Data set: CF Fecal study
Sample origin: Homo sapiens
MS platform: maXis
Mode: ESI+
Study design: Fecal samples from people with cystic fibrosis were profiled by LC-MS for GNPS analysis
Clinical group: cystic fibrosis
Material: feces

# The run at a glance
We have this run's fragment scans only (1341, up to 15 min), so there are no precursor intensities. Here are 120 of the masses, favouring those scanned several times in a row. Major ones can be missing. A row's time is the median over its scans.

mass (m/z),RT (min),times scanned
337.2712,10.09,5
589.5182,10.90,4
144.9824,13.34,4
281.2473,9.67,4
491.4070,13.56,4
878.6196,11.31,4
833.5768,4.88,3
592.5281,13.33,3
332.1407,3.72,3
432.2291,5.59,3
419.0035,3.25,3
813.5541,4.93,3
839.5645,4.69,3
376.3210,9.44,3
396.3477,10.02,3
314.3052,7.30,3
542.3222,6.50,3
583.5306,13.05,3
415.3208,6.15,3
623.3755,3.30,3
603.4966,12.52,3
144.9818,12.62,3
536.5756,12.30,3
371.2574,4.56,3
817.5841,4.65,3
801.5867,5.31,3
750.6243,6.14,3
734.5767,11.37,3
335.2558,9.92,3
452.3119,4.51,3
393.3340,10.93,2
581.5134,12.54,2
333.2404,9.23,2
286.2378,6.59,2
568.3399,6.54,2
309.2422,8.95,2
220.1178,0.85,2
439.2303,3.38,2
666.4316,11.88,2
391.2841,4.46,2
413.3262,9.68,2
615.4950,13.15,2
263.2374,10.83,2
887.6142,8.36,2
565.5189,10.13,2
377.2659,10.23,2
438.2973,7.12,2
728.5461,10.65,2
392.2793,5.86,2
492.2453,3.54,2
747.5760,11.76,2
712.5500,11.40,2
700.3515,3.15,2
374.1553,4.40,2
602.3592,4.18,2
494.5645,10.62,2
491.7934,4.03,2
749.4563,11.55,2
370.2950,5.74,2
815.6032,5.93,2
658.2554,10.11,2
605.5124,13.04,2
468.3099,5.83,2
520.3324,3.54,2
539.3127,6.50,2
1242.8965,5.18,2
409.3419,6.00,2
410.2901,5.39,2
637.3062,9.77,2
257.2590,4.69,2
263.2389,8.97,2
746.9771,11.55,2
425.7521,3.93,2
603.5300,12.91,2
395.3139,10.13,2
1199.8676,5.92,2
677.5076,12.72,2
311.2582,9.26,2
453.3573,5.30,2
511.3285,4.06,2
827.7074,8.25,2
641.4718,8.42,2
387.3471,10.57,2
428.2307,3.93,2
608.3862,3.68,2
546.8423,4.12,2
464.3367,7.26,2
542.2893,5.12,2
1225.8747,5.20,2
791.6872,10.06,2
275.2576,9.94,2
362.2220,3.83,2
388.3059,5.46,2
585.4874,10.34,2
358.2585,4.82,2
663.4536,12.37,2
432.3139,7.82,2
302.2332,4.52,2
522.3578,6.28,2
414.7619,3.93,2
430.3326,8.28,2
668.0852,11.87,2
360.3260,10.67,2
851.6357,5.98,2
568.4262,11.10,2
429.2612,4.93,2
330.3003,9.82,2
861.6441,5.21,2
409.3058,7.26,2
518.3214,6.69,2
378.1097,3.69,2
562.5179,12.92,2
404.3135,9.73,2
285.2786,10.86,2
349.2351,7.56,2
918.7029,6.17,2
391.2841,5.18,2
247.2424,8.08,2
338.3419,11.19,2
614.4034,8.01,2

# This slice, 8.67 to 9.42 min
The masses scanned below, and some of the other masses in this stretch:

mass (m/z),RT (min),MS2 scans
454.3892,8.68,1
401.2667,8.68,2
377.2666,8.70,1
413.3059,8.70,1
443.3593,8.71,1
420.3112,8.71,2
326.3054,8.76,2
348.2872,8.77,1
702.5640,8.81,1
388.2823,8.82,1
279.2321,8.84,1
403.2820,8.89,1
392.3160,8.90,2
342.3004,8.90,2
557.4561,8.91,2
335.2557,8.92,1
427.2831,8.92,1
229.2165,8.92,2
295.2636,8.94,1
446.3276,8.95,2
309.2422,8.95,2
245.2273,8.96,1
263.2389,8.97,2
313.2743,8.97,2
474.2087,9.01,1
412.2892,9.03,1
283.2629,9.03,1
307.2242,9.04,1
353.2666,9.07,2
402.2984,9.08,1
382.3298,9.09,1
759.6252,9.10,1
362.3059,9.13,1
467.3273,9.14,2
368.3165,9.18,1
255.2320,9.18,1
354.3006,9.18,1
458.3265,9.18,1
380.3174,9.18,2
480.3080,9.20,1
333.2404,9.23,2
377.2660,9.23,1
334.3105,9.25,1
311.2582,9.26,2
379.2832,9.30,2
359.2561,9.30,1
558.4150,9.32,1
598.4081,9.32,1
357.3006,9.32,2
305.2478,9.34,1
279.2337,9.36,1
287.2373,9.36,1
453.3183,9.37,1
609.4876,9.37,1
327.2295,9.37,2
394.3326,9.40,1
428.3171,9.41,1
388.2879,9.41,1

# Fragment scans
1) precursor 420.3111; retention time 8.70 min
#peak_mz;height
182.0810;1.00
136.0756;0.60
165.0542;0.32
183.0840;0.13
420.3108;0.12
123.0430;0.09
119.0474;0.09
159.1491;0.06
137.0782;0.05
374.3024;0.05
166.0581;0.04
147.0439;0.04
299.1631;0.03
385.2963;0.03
Putatively Tyr-C16:0 (C25H41NO4, [M+H]+): CCCCCCCCCCCCCCCC(=O)NC(Cc1ccc(O)cc1)C(=O)O Chain, branch and double-bond positions are not determined. Class: Organic acids and derivatives / Carboxylic acids and derivatives.
Assigned peaks: 123.0430 = C7H7O2+ | 136.0756 = C8H10NO+ | 147.0439 = C9H7O2+ | 165.0542 = C9H9O3+ | 182.0810 = C9H12NO3+ | 420.3108 = C25H42NO4+ (precursor)

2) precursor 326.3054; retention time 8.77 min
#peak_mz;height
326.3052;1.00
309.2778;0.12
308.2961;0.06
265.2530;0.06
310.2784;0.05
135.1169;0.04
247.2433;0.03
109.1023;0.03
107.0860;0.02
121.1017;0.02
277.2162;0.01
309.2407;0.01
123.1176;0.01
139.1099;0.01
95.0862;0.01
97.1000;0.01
Ion formula C20H40NO2+; adduct and structure open. Likely class: Organonitrogen compounds.
Assigned peaks: 95.0862 = C7H11+ | 107.0860 = C8H11+ | 121.1017 = C9H13+ | 123.1176 = C9H15+ | 135.1169 = C10H15+ | 265.2530 = C18H33O+ (loss of C2H7NO) | 308.2961 = C20H38NO+ (loss of H2O) | 309.2778 = C20H37O2+ (loss of NH3) | 326.3052 = C20H40NO2+ (precursor)

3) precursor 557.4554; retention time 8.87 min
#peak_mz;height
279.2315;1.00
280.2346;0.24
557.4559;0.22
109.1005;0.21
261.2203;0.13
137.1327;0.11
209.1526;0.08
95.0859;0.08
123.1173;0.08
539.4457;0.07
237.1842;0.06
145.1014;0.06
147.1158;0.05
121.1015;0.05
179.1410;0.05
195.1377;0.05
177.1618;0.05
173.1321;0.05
Ion formula C36H61O4+; adduct and structure open.
Assigned peaks: 95.0859 = C7H11+ | 109.1005 = C8H13+ | 121.1015 = C9H13+ | 123.1173 = C9H15+ | 137.1327 = C10H17+ | 145.1014 = C11H13+ | 147.1158 = C11H15+ | 173.1321 = C13H17+ | 195.1377 = C12H19O2+ | 209.1526 = C13H21O2+ | 237.1842 = C15H25O2+ | 261.2203 = C18H29O+ | 279.2315 = C18H31O2+ | 539.4457 = C36H59O3+ (loss of H2O) | 557.4559 = C36H61O4+ (precursor)

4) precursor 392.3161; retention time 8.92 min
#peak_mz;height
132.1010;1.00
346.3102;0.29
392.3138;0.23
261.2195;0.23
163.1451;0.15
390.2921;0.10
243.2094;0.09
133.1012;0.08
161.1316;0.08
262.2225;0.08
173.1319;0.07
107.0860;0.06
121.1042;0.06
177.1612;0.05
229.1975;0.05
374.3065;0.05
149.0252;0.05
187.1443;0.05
Ion C24H42NO3+, likely [M+H]+ of C24H41NO3; structure open. Likely class: Carboxylic acids and derivatives.
Assigned peaks: 107.0860 = C8H11+ | 132.1010 = C6H14NO2+ | 133.1012 = C10H13+ | 161.1316 = C12H17+ | 173.1319 = C13H17+ | 243.2094 = C18H27+ (loss of C6H15NO3) | 261.2195 = C18H29O+ (loss of C6H13NO2) | 346.3102 = C23H40NO+ (loss of CH2O2) | 374.3065 = C24H40NO2+ (loss of H2O) | 392.3138 = C24H42NO3+ (precursor)

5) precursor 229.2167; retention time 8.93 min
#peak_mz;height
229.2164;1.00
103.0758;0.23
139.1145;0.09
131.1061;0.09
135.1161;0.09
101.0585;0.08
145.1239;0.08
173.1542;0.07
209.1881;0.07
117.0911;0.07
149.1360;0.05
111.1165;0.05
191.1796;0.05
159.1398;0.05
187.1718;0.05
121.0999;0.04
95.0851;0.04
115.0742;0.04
Ion formula C14H29O2+; adduct and structure open. This scan alone may not settle the call.

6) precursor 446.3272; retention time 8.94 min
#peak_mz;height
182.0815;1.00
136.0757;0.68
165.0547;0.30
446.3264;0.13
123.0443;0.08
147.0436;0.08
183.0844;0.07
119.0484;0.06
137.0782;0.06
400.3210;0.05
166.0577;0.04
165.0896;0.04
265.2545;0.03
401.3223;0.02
Ion formula C27H44NO4+; adduct and structure open. Likely class: Carboxylic acids and derivatives.
Assigned peaks: 119.0484 = C8H7O+ | 123.0443 = C7H7O2+ | 136.0757 = C8H10NO+ | 147.0436 = C9H7O2+ | 165.0547 = C9H9O3+ | 182.0815 = C9H12NO3+ | 400.3210 = C26H42NO2+ (loss of CH2O2) | 446.3264 = C27H44NO4+ (precursor)

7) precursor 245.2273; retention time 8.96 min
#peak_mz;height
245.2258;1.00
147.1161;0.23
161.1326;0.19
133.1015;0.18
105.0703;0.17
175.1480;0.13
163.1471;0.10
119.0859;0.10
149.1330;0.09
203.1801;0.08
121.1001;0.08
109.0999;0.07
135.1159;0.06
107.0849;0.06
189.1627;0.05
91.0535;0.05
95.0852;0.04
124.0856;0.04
Ion formula C18H29+; adduct and structure open. Possibly formed in the source.
Assigned peaks: 91.0535 = C7H7+ (loss of C11H22) | 95.0852 = C7H11+ (loss of C11H18) | 105.0703 = C8H9+ (loss of C10H20) | 107.0849 = C8H11+ (loss of C10H18) | 119.0859 = C9H11+ (loss of C9H18) | 121.1001 = C9H13+ (loss of C9H16) | 133.1015 = C10H13+ (loss of C8H16) | 135.1159 = C10H15+ (loss of C8H14) | 147.1161 = C11H15+ (loss of C7H14) | 149.1330 = C11H17+ (loss of C7H12) | 161.1326 = C12H17+ (loss of C6H12) | 163.1471 = C12H19+ (loss of C6H10) | 175.1480 = C13H19+ (loss of C5H10) | 189.1627 = C14H21+ (loss of C4H8) | 203.1801 = C15H23+ (loss of C3H6) | 245.2258 = C18H29+ (precursor)

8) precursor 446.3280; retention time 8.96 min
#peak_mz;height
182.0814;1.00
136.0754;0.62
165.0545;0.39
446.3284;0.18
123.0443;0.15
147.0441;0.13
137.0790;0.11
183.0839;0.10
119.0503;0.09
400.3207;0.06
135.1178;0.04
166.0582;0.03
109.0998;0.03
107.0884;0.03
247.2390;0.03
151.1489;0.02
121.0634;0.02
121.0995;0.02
Ion formula C27H44NO4+; adduct and structure open. Likely class: Carboxylic acids and derivatives.
Assigned peaks: 123.0443 = C7H7O2+ | 136.0754 = C8H10NO+ | 147.0441 = C9H7O2+ | 165.0545 = C9H9O3+ | 182.0814 = C9H12NO3+ | 400.3207 = C26H42NO2+ (loss of CH2O2) | 446.3284 = C27H44NO4+ (precursor)

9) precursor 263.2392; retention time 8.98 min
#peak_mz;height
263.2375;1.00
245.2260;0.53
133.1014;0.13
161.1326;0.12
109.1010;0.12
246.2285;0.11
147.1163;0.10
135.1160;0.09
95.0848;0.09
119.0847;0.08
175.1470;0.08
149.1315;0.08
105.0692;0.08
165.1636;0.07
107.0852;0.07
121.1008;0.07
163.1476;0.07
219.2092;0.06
Best ion formula, uncertain: C18H31O+.
Assigned peaks: 95.0848 = C7H11+ (loss of C11H20O) | 105.0692 = C8H9+ (loss of C10H22O) | 107.0852 = C8H11+ (loss of C10H20O) | 109.1010 = C8H13+ (loss of C10H18O) | 119.0847 = C9H11+ (loss of C9H20O) | 121.1008 = C9H13+ (loss of C9H18O) | 133.1014 = C10H13+ (loss of C8H18O) | 135.1160 = C10H15+ (loss of C8H16O) | 147.1163 = C11H15+ (loss of C7H16O) | 149.1315 = C11H17+ (loss of C7H14O) | 161.1326 = C12H17+ (loss of C6H14O) | 163.1476 = C12H19+ (loss of C6H12O) | 165.1636 = C12H21+ (loss of C6H10O) | 175.1470 = C13H19+ (loss of C5H12O) | 219.2092 = C16H27+ (loss of C2H4O) | 245.2260 = C18H29+ (loss of H2O) | 263.2375 = C18H31O+ (precursor)

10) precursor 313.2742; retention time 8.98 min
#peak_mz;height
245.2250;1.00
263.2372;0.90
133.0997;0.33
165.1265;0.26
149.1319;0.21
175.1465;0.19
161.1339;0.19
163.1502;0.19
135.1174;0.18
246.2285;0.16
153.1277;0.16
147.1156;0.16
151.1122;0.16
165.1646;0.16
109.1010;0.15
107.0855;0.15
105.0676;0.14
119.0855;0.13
A weak lead: FA 18:1;O methyl ester, C19H36O3, [M+H]+.
Assigned peaks: 107.0855 = C8H11+ | 109.1010 = C8H13+ | 119.0855 = C9H11+ | 135.1174 = C10H15+ | 149.1319 = C11H17+ | 151.1122 = C10H15O+ | 153.1277 = C10H17O+ (loss of C9H20O2) | 165.1265 = C11H17O+ | 245.2250 = C18H29+ | 263.2372 = C18H31O+

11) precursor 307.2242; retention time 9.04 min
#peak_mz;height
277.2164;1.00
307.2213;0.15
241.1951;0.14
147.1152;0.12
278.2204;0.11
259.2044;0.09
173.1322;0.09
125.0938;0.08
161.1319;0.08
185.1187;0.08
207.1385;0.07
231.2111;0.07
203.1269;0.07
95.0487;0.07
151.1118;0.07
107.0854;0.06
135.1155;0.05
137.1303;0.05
Small ions: 161.1319 C12H17+, 107.0854 C8H11+. No formula scored well. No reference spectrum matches.

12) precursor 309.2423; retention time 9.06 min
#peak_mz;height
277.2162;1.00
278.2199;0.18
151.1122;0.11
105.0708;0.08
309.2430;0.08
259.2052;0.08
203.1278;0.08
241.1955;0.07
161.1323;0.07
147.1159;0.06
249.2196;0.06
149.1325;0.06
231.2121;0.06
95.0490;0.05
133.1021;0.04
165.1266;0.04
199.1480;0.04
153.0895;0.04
Ion formula C19H33O3+; adduct and structure open. Likely class: Fatty Acyls.
Assigned peaks: 95.0490 = C6H7O+ | 147.1159 = C11H15+ (loss of C8H18O3) | 149.1325 = C11H17+ (loss of C8H16O3) | 151.1122 = C10H15O+ (loss of C9H18O2) | 161.1323 = C12H17+ (loss of C7H16O3) | 165.1266 = C11H17O+ (loss of C8H16O2) | 241.1955 = C18H25+ | 249.2196 = C17H29O+ (loss of C2H4O2) | 259.2052 = C18H27O+ | 277.2162 = C18H29O2+ (loss of CH4O) | 309.2430 = C19H33O3+ (precursor)

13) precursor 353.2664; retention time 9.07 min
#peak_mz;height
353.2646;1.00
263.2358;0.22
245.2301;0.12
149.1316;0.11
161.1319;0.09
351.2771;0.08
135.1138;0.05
Best ion formula, uncertain: C19H38NaO4+. Another ion of the same compound would help confirm this.
Assigned peaks: 149.1316 = C11H17+ | 161.1319 = C12H17+ | 263.2358 = C18H31O+ | 353.2646 = C19H38NaO4+ (precursor)

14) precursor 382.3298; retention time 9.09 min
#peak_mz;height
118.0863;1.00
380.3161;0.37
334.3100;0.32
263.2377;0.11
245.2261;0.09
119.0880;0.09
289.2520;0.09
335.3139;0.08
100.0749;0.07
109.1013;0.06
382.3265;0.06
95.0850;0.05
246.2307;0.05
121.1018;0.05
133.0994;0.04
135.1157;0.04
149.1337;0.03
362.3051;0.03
Best ion formula, uncertain: C23H44NO3+.
Assigned peaks: 95.0850 = C7H11+ | 100.0749 = C5H10NO+ | 109.1013 = C8H13+ | 118.0863 = C5H12NO2+ | 121.1018 = C9H13+ | 263.2377 = C18H31O+ (loss of C5H13NO2) | 289.2520 = C20H33O+ | 334.3100 = C22H40NO+ (loss of CH4O2) | 382.3265 = C23H44NO3+ (precursor)

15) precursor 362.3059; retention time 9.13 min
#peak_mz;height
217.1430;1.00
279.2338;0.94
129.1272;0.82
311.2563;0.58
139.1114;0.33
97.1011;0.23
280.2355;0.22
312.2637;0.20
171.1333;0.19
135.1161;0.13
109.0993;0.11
Best ion formula, uncertain: C23H40NO2+. Another ion of the same compound would help confirm this.

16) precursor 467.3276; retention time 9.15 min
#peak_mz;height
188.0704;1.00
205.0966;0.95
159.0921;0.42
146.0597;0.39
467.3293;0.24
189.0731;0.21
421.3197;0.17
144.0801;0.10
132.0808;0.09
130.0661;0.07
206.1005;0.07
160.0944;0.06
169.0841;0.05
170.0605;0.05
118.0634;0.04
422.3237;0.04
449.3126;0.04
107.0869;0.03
Lipid FA 18:2 amide of tryptophan (C29H42N2O3, [M+H]+), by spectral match. Double-bond position and branching are not determined. (N-acyl amide).
Assigned peaks: 132.0808 = C9H10N+ | 144.0801 = C10H10N+ | 146.0597 = C9H8NO+ | 159.0921 = C10H11N2+ | 170.0605 = C11H8NO+ | 188.0704 = C11H10NO2+ | 205.0966 = C11H13N2O2+ | 421.3197 = C28H41N2O+ (loss of CH2O2) | 467.3293 = C29H43N2O3+ (precursor)

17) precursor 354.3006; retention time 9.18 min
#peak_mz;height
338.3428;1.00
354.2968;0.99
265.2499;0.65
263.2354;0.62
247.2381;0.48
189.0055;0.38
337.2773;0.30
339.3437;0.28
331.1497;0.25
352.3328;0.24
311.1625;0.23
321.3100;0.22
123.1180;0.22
Best ion formula, uncertain: C21H40NO3+.

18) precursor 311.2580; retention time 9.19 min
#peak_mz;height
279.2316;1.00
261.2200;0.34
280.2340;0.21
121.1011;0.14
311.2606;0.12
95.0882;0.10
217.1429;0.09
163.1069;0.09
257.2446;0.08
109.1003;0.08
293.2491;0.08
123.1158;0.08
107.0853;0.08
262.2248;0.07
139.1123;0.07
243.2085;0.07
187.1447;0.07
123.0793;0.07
A weak lead: FA 18:2;O methyl ester, C19H34O3, [M+H]+.
Assigned peaks: 107.0853 = C8H11+ | 109.1003 = C8H13+ | 121.1011 = C9H13+ (loss of C10H22O3) | 123.0793 = C8H11O+ (loss of C11H24O2) | 123.1158 = C9H15+ (loss of C10H20O3) | 139.1123 = C9H15O+ (loss of C10H20O2) | 261.2200 = C18H29O+ | 279.2316 = C18H31O2+ (loss of CH4O) | 311.2606 = C19H35O3+ (precursor)

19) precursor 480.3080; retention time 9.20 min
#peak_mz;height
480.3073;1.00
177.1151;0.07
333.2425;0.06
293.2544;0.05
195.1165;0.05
Ion C28H43NNaO4+, likely [M+Na]+ of C28H43NO4; structure open. Another ion of the same compound would help confirm this.
Assigned peaks: 195.1165 = C15H15+ | 333.2425 = C21H33O3+ (loss of C7H10NNaO) | 480.3073 = C28H43NNaO4+ (precursor)

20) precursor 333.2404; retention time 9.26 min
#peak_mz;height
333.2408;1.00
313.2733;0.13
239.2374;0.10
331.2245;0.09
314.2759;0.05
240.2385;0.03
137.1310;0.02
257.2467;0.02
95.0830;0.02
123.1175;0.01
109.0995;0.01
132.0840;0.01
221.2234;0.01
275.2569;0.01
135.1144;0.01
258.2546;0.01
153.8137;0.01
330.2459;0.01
Comes out with scan 18, and the two masses fit one molecule, C19H34O3, as [M+H]+ there and [M+Na]+ here. That would make the ion C19H34NaO3+.

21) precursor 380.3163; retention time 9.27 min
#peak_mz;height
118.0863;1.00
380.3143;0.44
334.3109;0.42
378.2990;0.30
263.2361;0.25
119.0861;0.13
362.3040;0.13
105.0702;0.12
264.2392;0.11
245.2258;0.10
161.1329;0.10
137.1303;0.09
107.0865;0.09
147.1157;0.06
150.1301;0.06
Ion C23H42NO3+, likely [M+H]+ of C23H41NO3; structure open. Likely class: Carboxylic acids and derivatives.
Assigned peaks: 105.0702 = C8H9+ | 118.0863 = C5H12NO2+ | 119.0861 = C9H11+ | 147.1157 = C11H15+ | 161.1329 = C12H17+ | 245.2258 = C18H29+ (loss of C5H13NO3) | 263.2361 = C18H31O+ (loss of C5H11NO2) | 334.3109 = C22H40NO+ (loss of CH2O2) | 362.3040 = C23H40NO2+ (loss of H2O) | 380.3143 = C23H42NO3+ (precursor)

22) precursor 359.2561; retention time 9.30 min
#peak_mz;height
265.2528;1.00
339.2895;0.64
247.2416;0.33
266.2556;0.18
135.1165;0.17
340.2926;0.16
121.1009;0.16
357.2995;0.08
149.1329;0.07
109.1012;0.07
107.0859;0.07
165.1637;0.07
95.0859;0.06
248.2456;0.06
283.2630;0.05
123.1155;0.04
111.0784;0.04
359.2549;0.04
Small ions: 165.1637 C12H21+, 149.1329 C11H17+, 135.1165 C10H15+, 121.1009 C9H13+, 109.1012 C8H13+, 107.0859 C8H11+, 95.0859 C7H11+. No formula scored well. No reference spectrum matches.

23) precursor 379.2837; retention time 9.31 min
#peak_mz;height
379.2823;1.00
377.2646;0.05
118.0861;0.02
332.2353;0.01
Best ion formula, uncertain: C21H40NaO4+. This scan alone may not settle the call.

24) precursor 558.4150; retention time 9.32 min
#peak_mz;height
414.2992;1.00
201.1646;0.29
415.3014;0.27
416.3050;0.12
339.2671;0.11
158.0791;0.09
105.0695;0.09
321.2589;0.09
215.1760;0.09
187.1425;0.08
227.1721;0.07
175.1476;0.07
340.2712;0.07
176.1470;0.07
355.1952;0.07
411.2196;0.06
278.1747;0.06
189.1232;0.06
Best ion formula, uncertain: C34H56NO5+.
Assigned peaks: 105.0695 = C8H9+ | 175.1476 = C13H19+ | 201.1646 = C15H21+ | 278.1747 = C16H24NO3+ | 321.2589 = C24H33+ | 339.2671 = C24H35O+ | 414.2992 = C26H40NO3+ (loss of C8H16O2)

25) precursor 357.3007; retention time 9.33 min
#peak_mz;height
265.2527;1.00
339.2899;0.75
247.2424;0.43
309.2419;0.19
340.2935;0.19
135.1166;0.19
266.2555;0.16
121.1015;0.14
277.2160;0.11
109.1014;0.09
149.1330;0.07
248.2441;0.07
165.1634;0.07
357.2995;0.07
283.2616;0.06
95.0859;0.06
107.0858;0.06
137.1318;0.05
Level 3: C21H40O4 | [M+H]+ | MG 18:1 or isomer. Double-bond position and branching are not determined.
Assigned peaks: 95.0859 = C7H11+ | 107.0858 = C8H11+ | 109.1014 = C8H13+ | 121.1015 = C9H13+ | 135.1166 = C10H15+ | 137.1318 = C10H17+ | 149.1330 = C11H17+ | 165.1634 = C12H21+ (loss of C9H20O4) | 247.2424 = C18H31+ | 265.2527 = C18H33O+ (loss of C3H8O3) | 283.2616 = C18H35O2+ (loss of C3H6O2) | 339.2899 = C21H39O3+ (loss of H2O) | 357.2995 = C21H41O4+ (precursor)

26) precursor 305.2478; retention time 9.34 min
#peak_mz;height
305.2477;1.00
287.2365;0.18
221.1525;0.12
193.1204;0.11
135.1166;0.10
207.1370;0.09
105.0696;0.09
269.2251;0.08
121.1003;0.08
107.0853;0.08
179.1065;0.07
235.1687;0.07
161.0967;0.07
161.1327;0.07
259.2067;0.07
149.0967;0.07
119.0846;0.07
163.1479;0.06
Ion formula C20H33O2+; adduct and structure open. Likely class: Fatty Acyls.
Assigned peaks: 105.0696 = C8H9+ | 107.0853 = C8H11+ (loss of C12H22O2) | 119.0846 = C9H11+ (loss of C11H22O2) | 121.1003 = C9H13+ (loss of C11H20O2) | 135.1166 = C10H15+ (loss of C10H18O2) | 149.0967 = C10H13O+ (loss of C10H20O) | 161.0967 = C11H13O+ (loss of C9H20O) | 161.1327 = C12H17+ (loss of C8H16O2) | 163.1479 = C12H19+ (loss of C8H14O2) | 179.1065 = C11H15O2+ (loss of C9H18) | 207.1370 = C13H19O2+ (loss of C7H14) | 221.1525 = C14H21O2+ (loss of C6H12) | 235.1687 = C15H23O2+ (loss of C5H10) | 259.2067 = C18H27O+ (loss of C2H6O) | 269.2251 = C20H29+ (loss of 2 H2O) | 287.2365 = C20H31O+ (loss of H2O) | 305.2477 = C20H33O2+ (precursor)

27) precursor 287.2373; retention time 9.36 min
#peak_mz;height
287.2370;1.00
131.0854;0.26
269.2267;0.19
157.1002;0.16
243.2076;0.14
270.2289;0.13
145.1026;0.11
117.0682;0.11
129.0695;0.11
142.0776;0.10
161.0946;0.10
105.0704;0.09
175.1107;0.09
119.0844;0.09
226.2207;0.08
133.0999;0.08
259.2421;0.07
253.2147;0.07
Ion formula C20H31O+; adduct and structure open.
Assigned peaks: 105.0704 = C8H9+ (loss of C12H22O) | 119.0844 = C9H11+ (loss of C11H20O) | 129.0695 = C10H9+ (loss of C10H22O) | 131.0854 = C10H11+ (loss of C10H20O) | 142.0776 = C11H10+• | 157.1002 = C12H13+ (loss of C8H18O) | 175.1107 = C12H15O+ (loss of C8H16) | 259.2421 = C19H31+ (loss of CO) | 269.2267 = C20H29+ (loss of H2O) | 287.2370 = C20H31O+ (precursor)

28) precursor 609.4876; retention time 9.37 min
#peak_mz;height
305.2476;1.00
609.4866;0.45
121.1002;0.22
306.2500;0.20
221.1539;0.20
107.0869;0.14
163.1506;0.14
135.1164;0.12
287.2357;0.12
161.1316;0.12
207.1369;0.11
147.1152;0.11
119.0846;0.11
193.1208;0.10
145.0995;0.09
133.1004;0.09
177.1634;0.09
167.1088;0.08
Ion formula C40H65O4+; adduct and structure open. Likely class: Fatty Acyls.
Assigned peaks: 119.0846 = C9H11+ | 121.1002 = C9H13+ | 133.1004 = C10H13+ | 135.1164 = C10H15+ | 161.1316 = C12H17+ | 177.1634 = C13H21+ | 207.1369 = C13H19O2+ | 221.1539 = C14H21O2+ | 287.2357 = C20H31O+ | 305.2476 = C20H33O2+ | 609.4866 = C40H65O4+ (precursor)

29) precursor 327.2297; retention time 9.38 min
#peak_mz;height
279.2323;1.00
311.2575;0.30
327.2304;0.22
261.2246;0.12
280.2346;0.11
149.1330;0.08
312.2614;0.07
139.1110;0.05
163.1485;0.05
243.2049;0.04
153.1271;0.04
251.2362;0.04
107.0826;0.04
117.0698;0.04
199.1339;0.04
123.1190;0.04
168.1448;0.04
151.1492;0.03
Best ion formula, uncertain: C20H32NaO2+.
Structure candidates for C20H32O2 [M+Na]+, most likely first: mestanolone, CC12CCC(=O)CC1CCC1C2CCC2(C)C1CCC2(C)O (0.38) | 13-Epi-2-oxo-kolavelool, C=CC(C)(O)CCC1(C)C(C)CCC2(C)C(C)=CC(=O)CC21 (0.06) | other (0.56)
Assigned peaks: 139.1110 = C9H15O+ (loss of C11H17NaO) | 149.1330 = C11H17+ (loss of C9H15NaO2) | 153.1271 = C10H17O+ (loss of C10H15NaO) | 163.1485 = C12H19+ (loss of C8H13NaO2) | 251.2362 = C17H31O+ (loss of C3HNaO) | 279.2323 = C18H31O2+ (loss of C2HNa) | 327.2304 = C20H32NaO2+ (precursor)

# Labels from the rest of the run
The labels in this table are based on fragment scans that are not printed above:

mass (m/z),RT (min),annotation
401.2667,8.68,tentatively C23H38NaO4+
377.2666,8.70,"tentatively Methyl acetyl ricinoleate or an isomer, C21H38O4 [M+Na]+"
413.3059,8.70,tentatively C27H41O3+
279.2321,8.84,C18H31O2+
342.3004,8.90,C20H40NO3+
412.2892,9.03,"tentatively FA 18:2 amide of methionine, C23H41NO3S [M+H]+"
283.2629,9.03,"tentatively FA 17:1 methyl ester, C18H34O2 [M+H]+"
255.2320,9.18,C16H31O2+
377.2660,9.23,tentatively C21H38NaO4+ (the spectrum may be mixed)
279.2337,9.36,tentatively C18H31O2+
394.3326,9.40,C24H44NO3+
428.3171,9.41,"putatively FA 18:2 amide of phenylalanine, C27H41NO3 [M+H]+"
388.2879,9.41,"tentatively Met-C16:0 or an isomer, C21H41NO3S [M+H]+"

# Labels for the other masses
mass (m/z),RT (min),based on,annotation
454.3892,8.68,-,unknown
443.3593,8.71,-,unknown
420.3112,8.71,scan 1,"putatively Tyr-C16:0 or an isomer, C25H41NO4 [M+H]+"
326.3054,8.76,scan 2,C20H40NO2+
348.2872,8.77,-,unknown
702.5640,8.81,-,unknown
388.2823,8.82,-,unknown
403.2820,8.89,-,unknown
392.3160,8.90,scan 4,probably C24H41NO3 [M+H]+
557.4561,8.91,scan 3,C36H61O4+
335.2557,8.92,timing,probably [M+Na]+ of the molecule that gives 313.2743 (tentatively FA 18:1;O methyl ester)
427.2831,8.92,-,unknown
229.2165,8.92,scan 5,probably C14H29O2+
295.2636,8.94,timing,probably [M+H-H2O]+ of the molecule that gives 313.2743 (tentatively FA 18:1;O methyl ester)
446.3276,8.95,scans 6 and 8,C27H44NO4+
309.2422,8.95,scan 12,C19H33O3+
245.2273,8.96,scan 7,C18H29+
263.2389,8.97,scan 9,tentatively C18H31O+
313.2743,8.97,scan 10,"tentatively FA 18:1;O methyl ester, C19H36O3 [M+H]+"
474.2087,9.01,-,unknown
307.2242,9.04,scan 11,unknown
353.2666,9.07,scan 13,tentatively C19H38NaO4+
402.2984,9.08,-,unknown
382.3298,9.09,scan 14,tentatively C23H44NO3+
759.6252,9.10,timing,probably [2M+H]+ of the molecule that gives 380.3174 (C23H41NO3)
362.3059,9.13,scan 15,tentatively C23H40NO2+
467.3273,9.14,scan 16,"putatively FA 18:2 amide of tryptophan, C29H42N2O3 [M+H]+"
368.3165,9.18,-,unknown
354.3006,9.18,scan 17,tentatively C21H40NO3+
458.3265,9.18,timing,probably [M+H]+ of the molecule that gives 480.3080 (C28H43NO4)
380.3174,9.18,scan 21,probably C23H41NO3 [M+H]+
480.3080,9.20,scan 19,probably C28H43NO4 [M+Na]+
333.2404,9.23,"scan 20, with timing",probably [M+Na]+ of the molecule that gives 311.2582 (tentatively FA 18:2;O methyl ester)
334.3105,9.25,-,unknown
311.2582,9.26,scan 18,"tentatively FA 18:2;O methyl ester, C19H34O3 [M+H]+"
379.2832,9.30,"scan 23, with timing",probably [M+Na]+ of the molecule that gives 357.3006 (tentatively MG 18:1 or an isomer)
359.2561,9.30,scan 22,unknown
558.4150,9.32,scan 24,tentatively C34H56NO5+
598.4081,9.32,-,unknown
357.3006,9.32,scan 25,"tentatively MG 18:1 or an isomer, C21H40O4 [M+H]+"
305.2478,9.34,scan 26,C20H33O2+
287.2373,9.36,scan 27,C20H31O+
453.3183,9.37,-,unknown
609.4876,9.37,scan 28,C40H65O4+
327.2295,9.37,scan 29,tentatively C20H32NaO2+

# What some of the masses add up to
- At 8.97 min, 3 masses probably come from one molecule, tentatively FA 18:1;O methyl ester (C19H36O3): 313.2743 [M+H]+, 335.2557 [M+Na]+ and 295.2636 [M+H-H2O]+.
- At 9.18 min, 2 masses probably come from one molecule, C23H41NO3: 380.3174 [M+H]+ and 759.6252 [2M+H]+.
- At 9.20 min, 2 masses probably come from one molecule, C28H43NO4: 480.3080 [M+Na]+ and 458.3265 [M+H]+.
- At 9.26 min, 2 masses probably come from one molecule, tentatively FA 18:2;O methyl ester (C19H34O3): 311.2582 [M+H]+ and 333.2404 [M+Na]+.
- At 9.32 min, 2 masses probably come from one molecule, tentatively MG 18:1 or an isomer (C21H40O4): 357.3006 [M+H]+ and 379.2832 [M+Na]+.